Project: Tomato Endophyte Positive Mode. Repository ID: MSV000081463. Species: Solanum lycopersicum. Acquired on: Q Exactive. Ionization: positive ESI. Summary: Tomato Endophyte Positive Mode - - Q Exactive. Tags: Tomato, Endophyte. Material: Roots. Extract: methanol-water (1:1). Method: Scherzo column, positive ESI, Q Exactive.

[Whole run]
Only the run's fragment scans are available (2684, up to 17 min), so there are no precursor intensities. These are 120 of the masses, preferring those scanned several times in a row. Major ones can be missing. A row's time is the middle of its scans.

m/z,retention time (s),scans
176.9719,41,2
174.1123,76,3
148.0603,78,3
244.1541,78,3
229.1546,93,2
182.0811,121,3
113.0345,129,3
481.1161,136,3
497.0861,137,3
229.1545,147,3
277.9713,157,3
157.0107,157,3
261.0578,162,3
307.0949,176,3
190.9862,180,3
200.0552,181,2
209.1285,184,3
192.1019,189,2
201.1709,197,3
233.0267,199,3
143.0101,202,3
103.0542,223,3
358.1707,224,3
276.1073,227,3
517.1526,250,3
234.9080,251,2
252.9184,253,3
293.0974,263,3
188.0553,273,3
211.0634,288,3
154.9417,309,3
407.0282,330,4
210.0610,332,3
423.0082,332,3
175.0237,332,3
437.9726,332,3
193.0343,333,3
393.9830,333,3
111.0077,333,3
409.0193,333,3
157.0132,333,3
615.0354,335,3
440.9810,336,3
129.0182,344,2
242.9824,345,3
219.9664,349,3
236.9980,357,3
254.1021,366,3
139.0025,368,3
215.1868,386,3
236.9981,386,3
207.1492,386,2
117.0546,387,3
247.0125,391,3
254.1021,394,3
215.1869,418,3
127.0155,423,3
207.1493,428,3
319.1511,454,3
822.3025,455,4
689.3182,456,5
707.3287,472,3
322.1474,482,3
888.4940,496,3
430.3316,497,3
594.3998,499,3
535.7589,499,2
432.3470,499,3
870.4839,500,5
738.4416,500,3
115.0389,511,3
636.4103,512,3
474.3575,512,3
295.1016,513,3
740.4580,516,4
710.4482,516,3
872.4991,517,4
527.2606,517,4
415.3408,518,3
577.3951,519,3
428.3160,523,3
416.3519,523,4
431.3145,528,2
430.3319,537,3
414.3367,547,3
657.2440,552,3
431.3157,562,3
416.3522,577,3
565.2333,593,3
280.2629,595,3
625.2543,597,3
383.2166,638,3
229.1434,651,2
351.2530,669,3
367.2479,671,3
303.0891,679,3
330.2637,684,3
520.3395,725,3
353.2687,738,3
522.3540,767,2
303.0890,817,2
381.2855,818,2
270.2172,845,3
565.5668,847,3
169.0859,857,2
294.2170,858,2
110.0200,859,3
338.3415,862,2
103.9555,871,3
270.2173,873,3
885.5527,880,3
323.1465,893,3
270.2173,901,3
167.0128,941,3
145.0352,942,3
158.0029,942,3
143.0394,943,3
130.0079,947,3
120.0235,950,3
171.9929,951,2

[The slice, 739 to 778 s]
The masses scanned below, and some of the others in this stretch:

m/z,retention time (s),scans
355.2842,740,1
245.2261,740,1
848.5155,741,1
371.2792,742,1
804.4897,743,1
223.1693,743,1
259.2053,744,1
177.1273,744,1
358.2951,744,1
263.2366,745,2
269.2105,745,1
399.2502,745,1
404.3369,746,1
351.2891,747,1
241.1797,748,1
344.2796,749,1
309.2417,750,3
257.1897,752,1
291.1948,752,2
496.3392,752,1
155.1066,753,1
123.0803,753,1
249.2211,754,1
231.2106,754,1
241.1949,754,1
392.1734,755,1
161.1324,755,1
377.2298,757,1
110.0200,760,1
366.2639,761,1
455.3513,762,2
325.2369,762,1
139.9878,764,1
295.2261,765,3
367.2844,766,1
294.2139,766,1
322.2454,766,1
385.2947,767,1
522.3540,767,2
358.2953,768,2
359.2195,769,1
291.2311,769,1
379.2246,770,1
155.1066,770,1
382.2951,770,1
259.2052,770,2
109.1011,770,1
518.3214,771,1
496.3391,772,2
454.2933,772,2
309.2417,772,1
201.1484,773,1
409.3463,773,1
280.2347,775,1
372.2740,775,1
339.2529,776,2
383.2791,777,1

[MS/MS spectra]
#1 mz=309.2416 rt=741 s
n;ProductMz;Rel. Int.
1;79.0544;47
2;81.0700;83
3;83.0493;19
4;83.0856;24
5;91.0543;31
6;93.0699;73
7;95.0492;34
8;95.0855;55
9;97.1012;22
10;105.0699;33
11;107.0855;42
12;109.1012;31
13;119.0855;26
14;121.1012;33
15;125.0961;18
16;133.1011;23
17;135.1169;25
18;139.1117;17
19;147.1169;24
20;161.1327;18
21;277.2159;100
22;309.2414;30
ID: Precursor loses CH4O to 277.2159. Assigned ions: 277.2159 C18H29O2+, 93.0699 C7H9+, 81.0700 C6H9+. Probably FA 18:3;O methyl ester, C19H32O3, as [M+H]+. Confidence 0.74.

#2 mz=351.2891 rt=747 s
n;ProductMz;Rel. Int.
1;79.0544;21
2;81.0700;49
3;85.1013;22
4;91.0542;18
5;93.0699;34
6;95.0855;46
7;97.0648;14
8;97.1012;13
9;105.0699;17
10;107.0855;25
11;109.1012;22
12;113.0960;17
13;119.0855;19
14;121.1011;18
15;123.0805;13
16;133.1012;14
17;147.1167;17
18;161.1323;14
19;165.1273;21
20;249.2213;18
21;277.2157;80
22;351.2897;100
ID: Assigned product ions: 277.2157 C18H29O2+, 107.0855 C8H11+, 95.0855 C7H11+, 93.0699 C7H9+, 85.1013 C6H13+, 81.0700 C6H9+. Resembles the [M+H]+ spectrum of FA 18:3;O (m/z 295.2268); the precursor differs by +C4H8. So [M+H]+ of C22H38O3. Treat the relationship as a lead only.

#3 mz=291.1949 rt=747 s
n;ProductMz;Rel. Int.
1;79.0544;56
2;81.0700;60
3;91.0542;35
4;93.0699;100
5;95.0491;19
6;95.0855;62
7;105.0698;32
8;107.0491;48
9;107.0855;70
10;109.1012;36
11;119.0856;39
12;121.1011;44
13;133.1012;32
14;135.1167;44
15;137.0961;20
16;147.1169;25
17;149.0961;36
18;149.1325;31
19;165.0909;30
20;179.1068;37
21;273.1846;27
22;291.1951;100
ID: Assigned ions: 107.0855 C8H11+, 95.0855 C7H11+, 93.0699 C7H9+, 81.0700 C6H9+. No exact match. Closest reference: FA 18:4 ([M+H]+ 277.2162), shifted by +13.9793 (+O -H2). Formula C18H26O3, [M+H]+. Likely change: CH2 oxidized to a carbonyl. The link is tentative.

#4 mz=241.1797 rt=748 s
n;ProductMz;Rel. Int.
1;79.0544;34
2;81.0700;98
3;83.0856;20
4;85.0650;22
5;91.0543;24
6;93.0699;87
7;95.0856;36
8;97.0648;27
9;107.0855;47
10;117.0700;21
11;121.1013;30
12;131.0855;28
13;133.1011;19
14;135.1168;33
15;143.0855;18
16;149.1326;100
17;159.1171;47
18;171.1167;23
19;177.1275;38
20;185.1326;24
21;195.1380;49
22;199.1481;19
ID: Precursor loses C2H6O to 195.1380. Fragments: 149.1326 C11H17+, 93.0699 C7H9+, 81.0700 C6H9+. Tentatively the lipid FA 12:2;O ethyl ester (C14H24O3, [M+H]+). Confidence 0.58.

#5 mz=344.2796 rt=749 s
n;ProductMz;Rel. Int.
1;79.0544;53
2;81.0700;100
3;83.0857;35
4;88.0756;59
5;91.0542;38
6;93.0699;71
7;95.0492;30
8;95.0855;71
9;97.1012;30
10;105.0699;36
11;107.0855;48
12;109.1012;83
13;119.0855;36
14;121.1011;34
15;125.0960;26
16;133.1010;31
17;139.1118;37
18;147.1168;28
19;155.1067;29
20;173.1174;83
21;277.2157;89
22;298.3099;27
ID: Fragment formulas: 277.2157 C18H29O2+, 109.1012 C8H13+, 81.0700 C6H9+. Ion formula C19H38NO4+; adduct and structure open. Confidence 1.00. Class: Fatty Acyls.

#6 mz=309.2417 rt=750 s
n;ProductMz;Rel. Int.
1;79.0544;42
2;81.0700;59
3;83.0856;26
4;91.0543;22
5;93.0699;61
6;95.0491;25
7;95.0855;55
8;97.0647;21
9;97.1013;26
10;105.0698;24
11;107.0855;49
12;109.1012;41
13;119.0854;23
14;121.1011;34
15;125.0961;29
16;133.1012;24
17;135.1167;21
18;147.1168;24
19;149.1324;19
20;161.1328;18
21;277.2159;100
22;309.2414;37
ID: Precursor loses CH4O to 277.2159. Assigned ions: 277.2159 C18H29O2+, 95.0855 C7H11+, 93.0699 C7H9+, 81.0700 C6H9+. Probably FA 18:3;O methyl ester, C19H32O3, as [M+H]+. Confidence 0.74.

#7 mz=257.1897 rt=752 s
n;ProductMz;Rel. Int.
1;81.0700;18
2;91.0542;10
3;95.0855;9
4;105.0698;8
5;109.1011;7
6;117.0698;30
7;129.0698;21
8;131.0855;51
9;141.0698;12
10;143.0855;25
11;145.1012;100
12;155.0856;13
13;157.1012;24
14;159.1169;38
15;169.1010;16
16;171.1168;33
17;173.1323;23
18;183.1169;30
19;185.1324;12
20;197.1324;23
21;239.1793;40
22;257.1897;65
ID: Peaks explained: 239.1793 C18H23+, 159.1169 C12H15+, 145.1012 C11H13+, 131.0855 C10H11+. Ion formula C18H25O+; adduct and structure open. Confidence 1.00.

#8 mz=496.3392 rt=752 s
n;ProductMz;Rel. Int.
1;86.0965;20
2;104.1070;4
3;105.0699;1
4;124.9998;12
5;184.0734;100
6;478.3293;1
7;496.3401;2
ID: Level 3: LPC 16:0 | C24H50NO7P | [M+H]+. Branching and the place of the chain on the backbone are not determined.

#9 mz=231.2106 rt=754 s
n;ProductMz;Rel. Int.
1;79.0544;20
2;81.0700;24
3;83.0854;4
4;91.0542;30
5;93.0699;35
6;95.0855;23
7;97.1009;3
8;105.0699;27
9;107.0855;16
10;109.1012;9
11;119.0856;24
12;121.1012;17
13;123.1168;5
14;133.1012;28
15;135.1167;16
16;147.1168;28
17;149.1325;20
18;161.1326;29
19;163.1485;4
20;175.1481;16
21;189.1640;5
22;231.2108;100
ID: Peaks explained: 161.1326 C12H17+, 147.1168 C11H15+, 133.1012 C10H13+, 105.0699 C8H9+, 93.0699 C7H9+, 91.0542 C7H7+. Ion formula C17H27+; adduct and structure open. Confidence 1.00.

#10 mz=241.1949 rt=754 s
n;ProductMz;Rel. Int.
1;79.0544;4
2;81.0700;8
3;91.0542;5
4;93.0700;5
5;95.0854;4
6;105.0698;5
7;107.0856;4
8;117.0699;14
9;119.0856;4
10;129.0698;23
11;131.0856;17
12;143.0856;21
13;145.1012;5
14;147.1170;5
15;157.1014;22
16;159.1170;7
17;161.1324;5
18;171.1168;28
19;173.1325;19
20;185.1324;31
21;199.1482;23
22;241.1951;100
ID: Peaks explained: 199.1482 C15H19+, 185.1324 C14H17+, 171.1168 C13H15+, 129.0698 C10H9+. Ion formula C18H25+; adduct and structure open. Confidence 0.99.

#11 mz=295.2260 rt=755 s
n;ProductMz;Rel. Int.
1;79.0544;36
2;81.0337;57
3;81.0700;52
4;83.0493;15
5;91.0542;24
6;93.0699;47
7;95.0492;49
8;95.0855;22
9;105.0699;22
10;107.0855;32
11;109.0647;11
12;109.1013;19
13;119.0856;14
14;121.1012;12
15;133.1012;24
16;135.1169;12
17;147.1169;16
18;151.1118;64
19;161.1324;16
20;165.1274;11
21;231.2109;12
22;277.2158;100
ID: Precursor loses H2O to 277.2158, CH2O2 + H2O to 231.2109. Fragment formulas: 277.2158 C18H29O2+, 151.1118 C10H15O+. Tentatively the lipid FA 18:3;O (C18H30O3, [M+H]+). Confidence 0.55.

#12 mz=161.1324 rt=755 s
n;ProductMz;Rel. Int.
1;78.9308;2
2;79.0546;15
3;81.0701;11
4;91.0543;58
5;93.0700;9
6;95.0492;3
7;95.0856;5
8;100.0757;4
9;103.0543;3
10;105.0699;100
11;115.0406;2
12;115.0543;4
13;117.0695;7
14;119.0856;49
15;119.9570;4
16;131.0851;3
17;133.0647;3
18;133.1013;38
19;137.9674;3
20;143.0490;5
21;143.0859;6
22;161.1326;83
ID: Fragment formulas: 133.1013 C10H13+, 119.0856 C9H11+, 105.0699 C8H9+, 91.0543 C7H7+, 81.0701 C6H9+, 79.0546 C6H7+. Ion formula C12H17+; adduct and structure open. Confidence 0.99.

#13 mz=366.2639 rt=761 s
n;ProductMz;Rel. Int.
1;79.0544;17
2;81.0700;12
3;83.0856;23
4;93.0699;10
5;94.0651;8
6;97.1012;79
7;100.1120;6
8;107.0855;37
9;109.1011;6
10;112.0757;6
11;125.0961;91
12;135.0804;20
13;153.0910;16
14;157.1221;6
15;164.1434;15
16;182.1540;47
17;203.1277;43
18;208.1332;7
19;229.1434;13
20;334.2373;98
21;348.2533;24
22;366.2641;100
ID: Peaks explained: 334.2373 C20H32NO3+, 125.0961 C8H13O+. Ion formula C21H36NO4+; adduct and structure open. Confidence 0.98.

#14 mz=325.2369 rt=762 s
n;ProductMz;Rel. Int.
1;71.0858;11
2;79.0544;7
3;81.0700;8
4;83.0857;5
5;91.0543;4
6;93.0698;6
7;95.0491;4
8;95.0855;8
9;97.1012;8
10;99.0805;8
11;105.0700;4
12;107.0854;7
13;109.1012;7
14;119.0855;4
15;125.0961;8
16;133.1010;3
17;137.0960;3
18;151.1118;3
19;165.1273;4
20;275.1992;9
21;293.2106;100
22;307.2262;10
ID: Ion C19H33O4+, likely [M+H]+ of C19H32O4; structure open. Confidence 0.97. Class: Fatty Acyls.

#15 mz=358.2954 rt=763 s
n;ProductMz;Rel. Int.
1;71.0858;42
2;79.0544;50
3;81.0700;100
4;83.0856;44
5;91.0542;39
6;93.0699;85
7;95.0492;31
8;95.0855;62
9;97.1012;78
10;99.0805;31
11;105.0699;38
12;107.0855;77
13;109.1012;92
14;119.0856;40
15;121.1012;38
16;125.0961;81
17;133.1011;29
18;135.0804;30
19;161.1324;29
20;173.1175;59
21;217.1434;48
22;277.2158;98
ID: Assigned product ions: 277.2158 C18H29O2+, 81.0700 C6H9+. Tentative composition C20H40NO4+. Confidence 0.72.

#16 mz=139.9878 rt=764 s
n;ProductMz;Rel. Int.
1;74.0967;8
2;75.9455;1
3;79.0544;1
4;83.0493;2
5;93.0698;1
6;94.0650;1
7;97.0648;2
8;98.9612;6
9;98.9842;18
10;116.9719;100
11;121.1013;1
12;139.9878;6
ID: Likely inorganic or metal-containing ion. Confidence 0.80.

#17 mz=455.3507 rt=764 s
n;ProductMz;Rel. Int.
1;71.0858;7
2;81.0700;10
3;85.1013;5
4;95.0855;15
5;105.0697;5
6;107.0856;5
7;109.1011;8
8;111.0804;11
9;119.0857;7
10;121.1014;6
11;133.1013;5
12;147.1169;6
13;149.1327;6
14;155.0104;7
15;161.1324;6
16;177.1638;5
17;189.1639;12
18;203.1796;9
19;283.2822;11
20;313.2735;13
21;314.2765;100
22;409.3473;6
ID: Fragments: 313.2735 C19H37O3+, 95.0855 C7H11+. Ion formula C30H47O3+; adduct and structure open. Much of the strong signal is not assigned to this ion.

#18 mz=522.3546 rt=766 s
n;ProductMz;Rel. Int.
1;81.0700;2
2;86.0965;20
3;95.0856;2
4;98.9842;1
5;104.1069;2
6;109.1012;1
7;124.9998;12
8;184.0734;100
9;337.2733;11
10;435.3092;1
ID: Fragments: 337.2733 C21H37O3+, 184.0734 C5H15NO4P+, 124.9998 C2H6O4P+, 86.0965 C5H12N+. Lipid: LPC 18:1 (C26H52NO7P, [M+H]+).

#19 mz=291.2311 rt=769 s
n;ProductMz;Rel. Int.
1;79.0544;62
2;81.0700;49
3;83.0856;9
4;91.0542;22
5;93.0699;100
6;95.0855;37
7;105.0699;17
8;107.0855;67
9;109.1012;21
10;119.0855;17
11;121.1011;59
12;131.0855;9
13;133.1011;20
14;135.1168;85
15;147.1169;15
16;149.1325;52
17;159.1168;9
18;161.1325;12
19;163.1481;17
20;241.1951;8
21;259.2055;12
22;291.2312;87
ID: Assigned ions: 135.1168 C10H15+, 107.0855 C8H11+, 93.0699 C7H9+, 79.0544 C6H7+. Ion formula C19H31O2+; adduct and structure open. Confidence 1.00. Class: Fatty Acyls.

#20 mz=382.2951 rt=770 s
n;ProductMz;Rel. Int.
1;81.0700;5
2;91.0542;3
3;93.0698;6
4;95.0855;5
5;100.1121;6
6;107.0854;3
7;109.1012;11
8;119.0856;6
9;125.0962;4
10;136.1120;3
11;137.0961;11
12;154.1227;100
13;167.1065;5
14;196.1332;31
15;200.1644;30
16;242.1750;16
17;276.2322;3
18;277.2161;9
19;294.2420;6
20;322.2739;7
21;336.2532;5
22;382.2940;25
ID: Peaks explained: 200.1644 C11H22NO2+, 196.1332 C11H18NO2+, 154.1227 C9H16NO+. Ion formula C22H40NO4+; adduct and structure open. Confidence 0.99.

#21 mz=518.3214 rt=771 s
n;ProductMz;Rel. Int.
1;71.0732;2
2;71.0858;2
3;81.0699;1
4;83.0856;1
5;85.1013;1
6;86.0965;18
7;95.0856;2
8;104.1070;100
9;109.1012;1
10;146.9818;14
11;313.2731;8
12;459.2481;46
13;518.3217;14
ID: Assigned ions: 459.2481 C21H41NaO7P+, 104.1070 C5H14NO+. [M+Na]+ of LPC 16:0, C24H50NO7P; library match, given at the level the spectrum supports. The spectrum gives chain length, not branching or attachment site. Compound class: lysophosphatidylcholine.

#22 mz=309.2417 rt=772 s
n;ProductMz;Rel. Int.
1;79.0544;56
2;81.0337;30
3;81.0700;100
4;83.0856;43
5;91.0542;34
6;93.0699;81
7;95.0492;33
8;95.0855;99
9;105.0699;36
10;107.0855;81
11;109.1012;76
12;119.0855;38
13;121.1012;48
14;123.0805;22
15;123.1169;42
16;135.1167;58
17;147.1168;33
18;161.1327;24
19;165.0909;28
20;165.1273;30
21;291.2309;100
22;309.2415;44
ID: Assigned product ions: 291.2309 C19H31O2+, 109.1012 C8H13+, 107.0855 C8H11+, 95.0855 C7H11+, 93.0699 C7H9+, 81.0700 C6H9+. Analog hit: FA 18:2;O | [M+H]+ | delta +12.0000 | +C. That gives C19H32O3 ([M+H]+). The link is tentative.

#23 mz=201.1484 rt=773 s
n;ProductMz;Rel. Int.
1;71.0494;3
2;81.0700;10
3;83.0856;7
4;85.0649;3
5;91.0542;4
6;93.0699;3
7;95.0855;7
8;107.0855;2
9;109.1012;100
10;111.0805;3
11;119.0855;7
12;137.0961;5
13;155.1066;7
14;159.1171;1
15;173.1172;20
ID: Fragments: 173.1172 C9H17O3+, 155.1066 C9H15O2+, 119.0855 C9H11+, 109.1012 C8H13+, 95.0855 C7H11+, 81.0700 C6H9+. Ion formula C11H21O3+; adduct and structure open. Confidence 1.00. Class: Fatty Acyls.

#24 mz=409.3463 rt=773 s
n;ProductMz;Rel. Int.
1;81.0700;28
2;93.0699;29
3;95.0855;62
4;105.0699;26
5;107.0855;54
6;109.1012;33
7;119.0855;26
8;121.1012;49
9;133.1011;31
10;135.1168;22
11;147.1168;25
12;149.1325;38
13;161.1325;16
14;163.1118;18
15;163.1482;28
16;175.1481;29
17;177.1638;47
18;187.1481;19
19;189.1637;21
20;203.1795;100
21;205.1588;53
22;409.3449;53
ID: Assigned ions: 205.1588 C14H21O+, 203.1795 C15H23+, 107.0855 C8H11+, 95.0855 C7H11+. Level 3: related to the [M+H-H2O]+ ion of Katonic acid, CC1(C(=O)O)CCC2(C)CCC3(C)C(=CCC4C5(C)CCC(O)C(C)(C)C5CCC43C)C2C1, with -CH2O (-30.0106 Da). Ion formula C29H45O+. The scaffold is a hypothesis.

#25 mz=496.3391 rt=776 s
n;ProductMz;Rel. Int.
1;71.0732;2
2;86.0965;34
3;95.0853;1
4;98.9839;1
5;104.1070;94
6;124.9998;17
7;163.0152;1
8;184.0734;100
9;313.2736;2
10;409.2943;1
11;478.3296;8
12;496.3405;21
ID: Comes out with scan 21, and together they fit one molecule, C24H50NO7P, as [M+Na]+ there and [M+H]+ here. Fragment formulas: 184.0734 C5H15NO4P+, 124.9998 C2H6O4P+, 104.1070 C5H14NO+, 86.0965 C5H12N+. Lipid: LPC 16:0 (C24H50NO7P, [M+H]+). Branching and the place of the chain on the backbone are not determined.

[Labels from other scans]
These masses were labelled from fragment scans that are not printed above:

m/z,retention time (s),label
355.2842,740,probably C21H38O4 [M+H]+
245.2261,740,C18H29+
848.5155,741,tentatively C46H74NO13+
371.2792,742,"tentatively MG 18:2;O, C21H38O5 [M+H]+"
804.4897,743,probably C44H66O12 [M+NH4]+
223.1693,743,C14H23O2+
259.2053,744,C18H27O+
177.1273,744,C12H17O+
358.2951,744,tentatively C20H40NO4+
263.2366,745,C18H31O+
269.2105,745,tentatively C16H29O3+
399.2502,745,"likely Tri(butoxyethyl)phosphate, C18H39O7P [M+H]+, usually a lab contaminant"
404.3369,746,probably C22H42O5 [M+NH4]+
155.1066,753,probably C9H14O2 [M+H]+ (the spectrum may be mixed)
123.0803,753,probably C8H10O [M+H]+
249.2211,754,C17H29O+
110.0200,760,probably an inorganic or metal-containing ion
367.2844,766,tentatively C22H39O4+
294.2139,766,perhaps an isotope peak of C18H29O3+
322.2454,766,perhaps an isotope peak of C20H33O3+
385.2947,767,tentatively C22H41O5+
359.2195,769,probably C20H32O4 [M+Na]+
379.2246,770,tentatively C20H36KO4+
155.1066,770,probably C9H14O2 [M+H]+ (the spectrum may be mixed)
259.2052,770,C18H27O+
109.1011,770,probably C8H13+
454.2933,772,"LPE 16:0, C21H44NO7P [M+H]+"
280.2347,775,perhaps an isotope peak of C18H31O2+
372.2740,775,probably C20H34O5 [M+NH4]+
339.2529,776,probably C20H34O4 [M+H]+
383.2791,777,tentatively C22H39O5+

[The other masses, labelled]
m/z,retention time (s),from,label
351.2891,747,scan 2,probably C22H38O3 [M+H]+
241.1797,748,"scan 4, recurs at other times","tentatively FA 12:2;O ethyl ester, C14H24O3 [M+H]+ (perhaps background, or a peak's tail)"
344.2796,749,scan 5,C19H38NO4+
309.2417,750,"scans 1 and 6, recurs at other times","likely FA 18:3;O methyl ester, C19H32O3 [M+H]+ (perhaps background, or a peak's tail)"
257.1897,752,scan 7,C18H25O+
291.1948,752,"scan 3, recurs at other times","probably C18H26O3 [M+H]+ (perhaps background, or a peak's tail)"
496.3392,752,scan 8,"LPC 16:0, C24H50NO7P [M+H]+"
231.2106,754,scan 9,C17H27+
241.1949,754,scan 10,C18H25+
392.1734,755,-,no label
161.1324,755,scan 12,C12H17+
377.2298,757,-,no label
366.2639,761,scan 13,C21H36NO4+
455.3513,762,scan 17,probably C30H47O3+ (the spectrum may be mixed)
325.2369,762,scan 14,probably C19H32O4 [M+H]+
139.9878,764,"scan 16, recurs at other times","probably an inorganic or metal-containing ion (perhaps background, or a peak's tail)"
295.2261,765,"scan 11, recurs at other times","tentatively FA 18:3;O, C18H30O3 [M+H]+ (perhaps background, or a peak's tail)"
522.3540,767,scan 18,"LPC 18:1, C26H52NO7P [M+H]+"
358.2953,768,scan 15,tentatively C20H40NO4+
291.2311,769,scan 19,C19H31O2+
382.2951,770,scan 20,C22H40NO4+
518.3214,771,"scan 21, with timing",probably [M+Na]+ of the molecule that gives 496.3391 (LPC 16:0)
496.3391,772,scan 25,"LPC 16:0, C24H50NO7P [M+H]+"
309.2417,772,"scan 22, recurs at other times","probably C19H32O3 [M+H]+ (perhaps background, or a peak's tail)"
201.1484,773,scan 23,C11H21O3+
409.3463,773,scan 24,C29H45O+

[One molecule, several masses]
- At 772 s, 2 masses probably come from one molecule, LPC 16:0 (C24H50NO7P): 496.3391 [M+H]+ and 518.3214 [M+Na]+.